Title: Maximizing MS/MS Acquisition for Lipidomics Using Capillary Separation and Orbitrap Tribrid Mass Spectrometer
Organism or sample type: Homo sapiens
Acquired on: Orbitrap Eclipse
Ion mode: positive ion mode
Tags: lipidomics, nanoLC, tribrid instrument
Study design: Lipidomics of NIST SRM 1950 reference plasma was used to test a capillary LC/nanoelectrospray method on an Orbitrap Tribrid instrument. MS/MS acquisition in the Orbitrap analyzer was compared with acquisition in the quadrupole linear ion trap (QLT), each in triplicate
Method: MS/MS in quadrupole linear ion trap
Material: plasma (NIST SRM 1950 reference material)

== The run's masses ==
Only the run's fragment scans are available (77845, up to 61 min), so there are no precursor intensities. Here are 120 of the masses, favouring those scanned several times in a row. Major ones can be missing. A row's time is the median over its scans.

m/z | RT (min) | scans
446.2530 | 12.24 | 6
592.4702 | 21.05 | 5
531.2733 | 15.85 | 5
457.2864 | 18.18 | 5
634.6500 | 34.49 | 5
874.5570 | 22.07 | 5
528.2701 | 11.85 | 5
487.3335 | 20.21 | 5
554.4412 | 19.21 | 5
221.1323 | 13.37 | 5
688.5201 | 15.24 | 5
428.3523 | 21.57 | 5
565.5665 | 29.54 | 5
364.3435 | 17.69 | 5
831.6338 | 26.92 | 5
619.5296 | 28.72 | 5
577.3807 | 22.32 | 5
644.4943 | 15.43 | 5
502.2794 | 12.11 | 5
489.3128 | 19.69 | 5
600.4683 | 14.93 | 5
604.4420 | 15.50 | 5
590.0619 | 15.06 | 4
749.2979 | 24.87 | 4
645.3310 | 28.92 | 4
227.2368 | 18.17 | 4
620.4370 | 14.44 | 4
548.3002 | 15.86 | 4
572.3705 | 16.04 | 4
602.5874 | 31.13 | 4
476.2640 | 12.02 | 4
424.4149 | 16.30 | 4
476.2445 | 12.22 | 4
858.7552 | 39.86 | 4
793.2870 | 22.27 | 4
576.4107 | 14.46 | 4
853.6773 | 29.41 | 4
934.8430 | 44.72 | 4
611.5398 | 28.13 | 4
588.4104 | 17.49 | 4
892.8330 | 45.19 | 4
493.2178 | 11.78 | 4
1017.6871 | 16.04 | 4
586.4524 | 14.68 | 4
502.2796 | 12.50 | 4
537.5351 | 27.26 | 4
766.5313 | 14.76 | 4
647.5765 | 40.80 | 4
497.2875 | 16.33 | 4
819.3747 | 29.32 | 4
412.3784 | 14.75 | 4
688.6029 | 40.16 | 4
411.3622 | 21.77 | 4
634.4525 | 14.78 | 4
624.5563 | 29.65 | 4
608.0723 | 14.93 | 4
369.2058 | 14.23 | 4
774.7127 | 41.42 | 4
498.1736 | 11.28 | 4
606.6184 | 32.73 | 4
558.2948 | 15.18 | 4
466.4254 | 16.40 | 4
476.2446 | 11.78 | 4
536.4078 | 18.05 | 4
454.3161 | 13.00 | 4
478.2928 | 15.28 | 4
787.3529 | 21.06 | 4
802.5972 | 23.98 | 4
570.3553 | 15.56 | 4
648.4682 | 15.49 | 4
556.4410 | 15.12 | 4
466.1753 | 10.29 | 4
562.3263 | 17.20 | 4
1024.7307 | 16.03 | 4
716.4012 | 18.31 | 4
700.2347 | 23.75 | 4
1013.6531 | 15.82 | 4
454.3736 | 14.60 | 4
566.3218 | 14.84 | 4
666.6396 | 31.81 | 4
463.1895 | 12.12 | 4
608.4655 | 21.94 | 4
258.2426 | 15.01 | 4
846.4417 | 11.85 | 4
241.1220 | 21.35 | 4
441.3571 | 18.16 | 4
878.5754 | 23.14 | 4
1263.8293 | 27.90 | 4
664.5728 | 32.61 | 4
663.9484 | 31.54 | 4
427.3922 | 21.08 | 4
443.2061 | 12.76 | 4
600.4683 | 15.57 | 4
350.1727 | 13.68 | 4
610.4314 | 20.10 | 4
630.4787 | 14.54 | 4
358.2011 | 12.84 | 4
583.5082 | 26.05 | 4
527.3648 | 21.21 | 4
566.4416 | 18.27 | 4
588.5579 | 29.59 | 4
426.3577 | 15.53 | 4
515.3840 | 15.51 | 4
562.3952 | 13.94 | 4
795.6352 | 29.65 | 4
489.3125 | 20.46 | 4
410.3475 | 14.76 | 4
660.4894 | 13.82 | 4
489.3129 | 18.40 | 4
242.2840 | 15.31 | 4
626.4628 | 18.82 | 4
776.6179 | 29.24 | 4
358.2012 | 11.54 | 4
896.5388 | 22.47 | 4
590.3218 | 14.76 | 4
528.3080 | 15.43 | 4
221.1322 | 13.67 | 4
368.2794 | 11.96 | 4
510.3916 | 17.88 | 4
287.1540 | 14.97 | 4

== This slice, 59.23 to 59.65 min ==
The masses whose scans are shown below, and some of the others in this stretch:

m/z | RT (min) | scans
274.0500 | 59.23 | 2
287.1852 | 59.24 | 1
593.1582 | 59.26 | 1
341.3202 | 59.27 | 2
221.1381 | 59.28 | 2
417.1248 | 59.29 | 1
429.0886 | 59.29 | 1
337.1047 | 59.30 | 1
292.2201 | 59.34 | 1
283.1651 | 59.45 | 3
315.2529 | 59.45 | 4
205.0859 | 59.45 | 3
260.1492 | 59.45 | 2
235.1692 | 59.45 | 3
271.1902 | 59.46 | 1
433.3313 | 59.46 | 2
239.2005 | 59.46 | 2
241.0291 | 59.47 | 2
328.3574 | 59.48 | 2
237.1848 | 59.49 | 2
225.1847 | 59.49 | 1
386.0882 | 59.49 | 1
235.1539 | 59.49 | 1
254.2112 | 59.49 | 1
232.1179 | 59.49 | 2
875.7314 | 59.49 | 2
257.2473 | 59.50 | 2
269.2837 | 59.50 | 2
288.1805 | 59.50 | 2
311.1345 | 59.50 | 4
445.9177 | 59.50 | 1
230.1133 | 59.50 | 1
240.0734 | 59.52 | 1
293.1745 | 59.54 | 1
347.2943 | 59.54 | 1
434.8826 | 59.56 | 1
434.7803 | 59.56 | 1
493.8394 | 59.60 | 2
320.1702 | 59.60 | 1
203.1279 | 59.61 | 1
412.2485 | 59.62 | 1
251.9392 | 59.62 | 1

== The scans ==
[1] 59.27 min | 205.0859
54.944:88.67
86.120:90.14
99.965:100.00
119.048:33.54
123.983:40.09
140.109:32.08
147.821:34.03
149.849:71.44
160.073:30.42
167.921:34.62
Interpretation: Best ion formula, uncertain: C12H13O3+. A better scan would help confirm this. Much of the strong signal is not assigned to this ion.

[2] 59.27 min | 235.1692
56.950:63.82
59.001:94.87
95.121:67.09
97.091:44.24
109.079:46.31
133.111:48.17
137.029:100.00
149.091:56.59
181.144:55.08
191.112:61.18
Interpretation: Best ion formula, uncertain: C15H23O2+. Much of the strong signal is not assigned to this ion.

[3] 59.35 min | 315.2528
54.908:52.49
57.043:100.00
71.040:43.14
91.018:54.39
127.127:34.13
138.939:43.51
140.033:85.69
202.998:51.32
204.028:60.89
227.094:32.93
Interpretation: Best ion formula, uncertain: C18H35O4+. A better scan would help confirm this. Much of the strong signal is not assigned to this ion.

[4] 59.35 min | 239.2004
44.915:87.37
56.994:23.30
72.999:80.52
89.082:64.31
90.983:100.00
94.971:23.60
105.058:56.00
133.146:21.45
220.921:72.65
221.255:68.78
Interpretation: Best ion formula, uncertain: C15H27O2+. Much of the strong signal is not assigned to this ion.

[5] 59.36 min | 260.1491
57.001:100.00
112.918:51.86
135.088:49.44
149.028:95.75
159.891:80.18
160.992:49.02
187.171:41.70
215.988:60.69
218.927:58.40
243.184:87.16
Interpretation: Best ion formula, uncertain: C12H22NO5+. Much of the strong signal is not assigned to this ion.

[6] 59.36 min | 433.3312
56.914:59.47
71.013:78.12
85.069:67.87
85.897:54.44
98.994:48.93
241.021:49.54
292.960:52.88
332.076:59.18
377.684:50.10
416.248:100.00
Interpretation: Best ion formula, uncertain: C27H45O4+. Much of the strong signal is not assigned to this ion.

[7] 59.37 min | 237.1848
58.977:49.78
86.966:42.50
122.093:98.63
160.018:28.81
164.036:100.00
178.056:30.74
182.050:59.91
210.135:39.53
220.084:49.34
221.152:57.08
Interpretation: Best ion formula, uncertain: C15H25O2+. Much of the strong signal is not assigned to this ion.

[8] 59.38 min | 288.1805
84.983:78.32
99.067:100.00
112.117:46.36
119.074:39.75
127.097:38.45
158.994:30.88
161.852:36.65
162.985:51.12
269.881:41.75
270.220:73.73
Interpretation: Best ion formula, uncertain: C14H26NO5+. Much of the strong signal is not assigned to this ion.

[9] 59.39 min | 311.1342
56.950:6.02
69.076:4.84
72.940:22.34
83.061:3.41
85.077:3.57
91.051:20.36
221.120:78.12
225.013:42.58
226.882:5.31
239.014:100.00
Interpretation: Likely siloxane background ion. A better scan would help confirm this. Confidence 0.93.

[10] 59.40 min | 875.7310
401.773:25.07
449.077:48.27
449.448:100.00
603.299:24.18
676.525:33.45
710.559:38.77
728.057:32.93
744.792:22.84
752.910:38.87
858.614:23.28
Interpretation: Best ion formula, uncertain: C52H100NaO8+. Another ion of the same compound would help confirm this. Much of the strong signal is not assigned to this ion.

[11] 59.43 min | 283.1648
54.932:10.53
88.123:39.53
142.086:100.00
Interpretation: Best ion formula, uncertain: C14H23N2O4+. Confidence 0.52.
Peak formulas, by exact mass: 142.086 C7H12NO2+

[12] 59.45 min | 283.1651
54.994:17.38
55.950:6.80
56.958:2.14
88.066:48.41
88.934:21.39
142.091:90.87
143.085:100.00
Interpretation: Best ion formula, uncertain: C14H23N2O4+. A better scan would help confirm this. Much of the strong signal is not assigned to this ion.

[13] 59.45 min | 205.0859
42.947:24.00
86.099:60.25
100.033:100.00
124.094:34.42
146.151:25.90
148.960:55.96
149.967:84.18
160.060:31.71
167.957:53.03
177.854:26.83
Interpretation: Best ion formula, uncertain: C12H13O3+. A better scan would help confirm this. Much of the strong signal is not assigned to this ion.

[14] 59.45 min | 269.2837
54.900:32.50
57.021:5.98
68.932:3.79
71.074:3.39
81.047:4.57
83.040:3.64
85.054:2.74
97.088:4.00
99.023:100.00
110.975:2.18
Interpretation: Ion C18H37O+, likely [M+H]+ of C18H36O; structure open.

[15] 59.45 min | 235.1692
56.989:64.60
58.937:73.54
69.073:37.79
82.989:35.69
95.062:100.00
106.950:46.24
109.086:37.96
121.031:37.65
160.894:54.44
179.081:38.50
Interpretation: Best ion formula, uncertain: C15H23O2+. Much of the strong signal is not assigned to this ion.

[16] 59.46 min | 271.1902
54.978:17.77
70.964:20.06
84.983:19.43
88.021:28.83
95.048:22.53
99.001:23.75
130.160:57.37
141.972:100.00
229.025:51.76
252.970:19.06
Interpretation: No confident match or formula.

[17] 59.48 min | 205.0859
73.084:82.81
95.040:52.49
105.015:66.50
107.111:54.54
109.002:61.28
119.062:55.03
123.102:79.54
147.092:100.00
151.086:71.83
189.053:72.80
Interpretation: Best ion formula, uncertain: C12H13O3+. A better scan would help confirm this. Much of the strong signal is not assigned to this ion.

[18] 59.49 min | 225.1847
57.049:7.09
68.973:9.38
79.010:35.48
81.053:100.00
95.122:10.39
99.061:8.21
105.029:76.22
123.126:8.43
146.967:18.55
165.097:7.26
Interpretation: Composition C14H25O2+; not identified further. A better scan would help confirm this.

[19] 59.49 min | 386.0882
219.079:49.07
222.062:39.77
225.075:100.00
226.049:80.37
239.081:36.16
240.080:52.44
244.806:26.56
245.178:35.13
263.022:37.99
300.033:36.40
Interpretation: Candidate ion formulas, none certain: C16H16F3N3O3P+, score 0.11.

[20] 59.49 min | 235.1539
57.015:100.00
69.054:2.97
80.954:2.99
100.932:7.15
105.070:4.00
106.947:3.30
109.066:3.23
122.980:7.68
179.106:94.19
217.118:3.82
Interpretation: Composition C11H23O5+; not identified further. A better scan would help confirm this.

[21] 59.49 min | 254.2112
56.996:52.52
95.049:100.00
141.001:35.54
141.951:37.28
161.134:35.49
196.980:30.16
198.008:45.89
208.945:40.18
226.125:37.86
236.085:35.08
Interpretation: Best ion formula, uncertain: C15H28NO2+. Much of the strong signal is not assigned to this ion.

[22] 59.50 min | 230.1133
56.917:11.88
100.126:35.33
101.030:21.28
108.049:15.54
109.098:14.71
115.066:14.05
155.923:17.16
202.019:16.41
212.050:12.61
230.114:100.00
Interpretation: No annotation.

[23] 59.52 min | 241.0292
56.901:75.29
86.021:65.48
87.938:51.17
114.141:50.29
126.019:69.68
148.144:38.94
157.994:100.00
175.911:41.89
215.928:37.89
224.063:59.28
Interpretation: Not annotated.

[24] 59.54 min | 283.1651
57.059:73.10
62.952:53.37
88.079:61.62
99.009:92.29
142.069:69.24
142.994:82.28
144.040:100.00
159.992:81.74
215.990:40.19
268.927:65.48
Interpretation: Best ion formula, uncertain: C14H23N2O4+. A better scan would help confirm this. Much of the strong signal is not assigned to this ion.

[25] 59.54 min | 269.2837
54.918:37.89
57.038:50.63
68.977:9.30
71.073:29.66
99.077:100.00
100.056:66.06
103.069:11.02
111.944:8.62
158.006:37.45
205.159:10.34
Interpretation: Best ion formula, uncertain: C18H37O+. A better scan would help confirm this. Much of the strong signal is not assigned to this ion.

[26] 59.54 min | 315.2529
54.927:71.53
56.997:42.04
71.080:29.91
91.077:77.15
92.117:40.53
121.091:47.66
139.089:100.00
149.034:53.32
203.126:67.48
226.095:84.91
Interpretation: Best ion formula, uncertain: C18H35O4+. Much of the strong signal is not assigned to this ion.

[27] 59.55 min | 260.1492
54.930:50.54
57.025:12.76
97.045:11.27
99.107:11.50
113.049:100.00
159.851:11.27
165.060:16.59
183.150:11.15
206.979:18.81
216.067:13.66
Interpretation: Best ion formula, uncertain: C12H22NO5+. Much of the strong signal is not assigned to this ion.

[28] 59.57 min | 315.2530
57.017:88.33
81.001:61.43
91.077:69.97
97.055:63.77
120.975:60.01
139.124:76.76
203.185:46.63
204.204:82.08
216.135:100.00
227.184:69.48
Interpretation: Best ion formula, uncertain: C18H35O4+. Much of the strong signal is not assigned to this ion.

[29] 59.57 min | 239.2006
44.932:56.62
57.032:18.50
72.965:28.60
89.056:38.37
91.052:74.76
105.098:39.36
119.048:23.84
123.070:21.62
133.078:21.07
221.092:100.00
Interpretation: Best ion formula, uncertain: C15H27O2+. Much of the strong signal is not assigned to this ion.

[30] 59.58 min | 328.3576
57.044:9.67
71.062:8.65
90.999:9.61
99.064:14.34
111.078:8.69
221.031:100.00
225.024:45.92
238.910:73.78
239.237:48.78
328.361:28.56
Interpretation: Unknown.

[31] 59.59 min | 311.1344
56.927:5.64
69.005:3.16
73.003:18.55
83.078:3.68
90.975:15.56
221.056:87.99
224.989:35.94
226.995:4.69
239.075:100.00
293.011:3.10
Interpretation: Likely siloxane background ion. A better scan would help confirm this. Confidence 0.93.

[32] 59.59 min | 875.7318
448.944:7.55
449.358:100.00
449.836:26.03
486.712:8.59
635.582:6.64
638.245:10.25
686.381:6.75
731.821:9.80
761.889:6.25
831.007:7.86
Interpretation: Best ion formula, uncertain: C52H100NaO8+. Another ion of the same compound would help confirm this. Confidence 0.62.
Peak formulas, by exact mass: 449.358 C26H50NaO4+

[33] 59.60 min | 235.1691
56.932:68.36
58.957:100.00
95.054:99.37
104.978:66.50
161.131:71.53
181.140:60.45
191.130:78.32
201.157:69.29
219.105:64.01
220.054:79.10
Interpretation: Best ion formula, uncertain: C15H23O2+. Much of the strong signal is not assigned to this ion.

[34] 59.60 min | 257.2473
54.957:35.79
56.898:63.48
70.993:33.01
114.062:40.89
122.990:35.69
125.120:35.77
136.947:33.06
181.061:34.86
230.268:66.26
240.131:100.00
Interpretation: Best ion formula, uncertain: C16H33O2+. Much of the strong signal is not assigned to this ion.

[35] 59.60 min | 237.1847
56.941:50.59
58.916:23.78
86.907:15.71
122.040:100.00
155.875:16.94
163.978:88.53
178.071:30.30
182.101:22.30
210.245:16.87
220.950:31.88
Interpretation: Best ion formula, uncertain: C15H25O2+. Much of the strong signal is not assigned to this ion.

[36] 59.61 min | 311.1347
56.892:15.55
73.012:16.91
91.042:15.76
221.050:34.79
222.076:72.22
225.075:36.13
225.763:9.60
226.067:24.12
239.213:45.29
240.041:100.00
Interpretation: Likely siloxane background ion. A better scan would help confirm this. Confidence 0.93.

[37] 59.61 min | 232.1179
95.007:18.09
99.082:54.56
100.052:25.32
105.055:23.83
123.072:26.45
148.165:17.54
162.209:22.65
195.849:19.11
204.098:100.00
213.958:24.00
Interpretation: Best ion formula, uncertain: C10H18NO5+.

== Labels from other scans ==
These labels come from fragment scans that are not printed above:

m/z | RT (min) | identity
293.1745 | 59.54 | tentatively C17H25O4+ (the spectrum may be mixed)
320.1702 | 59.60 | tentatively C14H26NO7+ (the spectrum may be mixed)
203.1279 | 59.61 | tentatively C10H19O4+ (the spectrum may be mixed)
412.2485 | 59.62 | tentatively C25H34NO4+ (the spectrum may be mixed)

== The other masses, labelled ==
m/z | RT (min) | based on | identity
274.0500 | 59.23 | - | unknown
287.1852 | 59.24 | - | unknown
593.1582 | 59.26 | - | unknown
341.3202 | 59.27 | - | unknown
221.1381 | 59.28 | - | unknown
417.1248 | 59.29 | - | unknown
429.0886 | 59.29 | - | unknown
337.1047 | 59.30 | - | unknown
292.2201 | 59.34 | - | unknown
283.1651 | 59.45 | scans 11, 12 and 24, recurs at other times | tentatively C14H23N2O4+ (perhaps background, or a peak's tail)
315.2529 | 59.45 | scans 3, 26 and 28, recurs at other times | tentatively C18H35O4+ (the spectrum may be mixed) (perhaps background, or a peak's tail)
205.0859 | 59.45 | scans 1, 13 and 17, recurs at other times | tentatively C12H13O3+ (the spectrum may be mixed) (perhaps background, or a peak's tail)
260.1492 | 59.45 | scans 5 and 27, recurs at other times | tentatively C12H22NO5+ (the spectrum may be mixed) (perhaps background, or a peak's tail)
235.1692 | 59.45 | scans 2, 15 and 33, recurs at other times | tentatively C15H23O2+ (the spectrum may be mixed) (perhaps background, or a peak's tail)
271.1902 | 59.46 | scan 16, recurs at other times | unknown (perhaps background, or a peak's tail)
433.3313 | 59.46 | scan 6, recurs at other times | tentatively C27H45O4+ (the spectrum may be mixed) (perhaps background, or a peak's tail)
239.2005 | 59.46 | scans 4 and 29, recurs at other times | tentatively C15H27O2+ (the spectrum may be mixed) (perhaps background, or a peak's tail)
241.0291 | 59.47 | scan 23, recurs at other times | unknown (perhaps background, or a peak's tail)
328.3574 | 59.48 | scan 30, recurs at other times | unknown (perhaps background, or a peak's tail)
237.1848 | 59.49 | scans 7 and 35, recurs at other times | tentatively C15H25O2+ (the spectrum may be mixed) (perhaps background, or a peak's tail)
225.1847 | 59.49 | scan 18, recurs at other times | probably C14H25O2+ (perhaps background, or a peak's tail)
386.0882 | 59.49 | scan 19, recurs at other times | unknown (perhaps background, or a peak's tail)
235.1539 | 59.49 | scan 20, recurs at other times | probably C11H23O5+ (perhaps background, or a peak's tail)
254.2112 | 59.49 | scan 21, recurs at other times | tentatively C15H28NO2+ (the spectrum may be mixed) (perhaps background, or a peak's tail)
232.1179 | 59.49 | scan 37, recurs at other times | tentatively C10H18NO5+ (perhaps background, or a peak's tail)
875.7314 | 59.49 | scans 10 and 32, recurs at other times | tentatively C52H100NaO8+ (the spectrum may be mixed) (perhaps background, or a peak's tail)
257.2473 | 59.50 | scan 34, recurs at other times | tentatively C16H33O2+ (the spectrum may be mixed) (perhaps background, or a peak's tail)
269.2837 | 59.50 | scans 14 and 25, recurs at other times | probably C18H36O [M+H]+ (perhaps background, or a peak's tail)
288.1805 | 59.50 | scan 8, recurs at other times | tentatively C14H26NO5+ (the spectrum may be mixed) (perhaps background, or a peak's tail)
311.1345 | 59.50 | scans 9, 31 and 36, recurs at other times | probably a siloxane background ion (perhaps background, or a peak's tail)
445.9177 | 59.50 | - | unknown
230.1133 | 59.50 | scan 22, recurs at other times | unknown (perhaps background, or a peak's tail)
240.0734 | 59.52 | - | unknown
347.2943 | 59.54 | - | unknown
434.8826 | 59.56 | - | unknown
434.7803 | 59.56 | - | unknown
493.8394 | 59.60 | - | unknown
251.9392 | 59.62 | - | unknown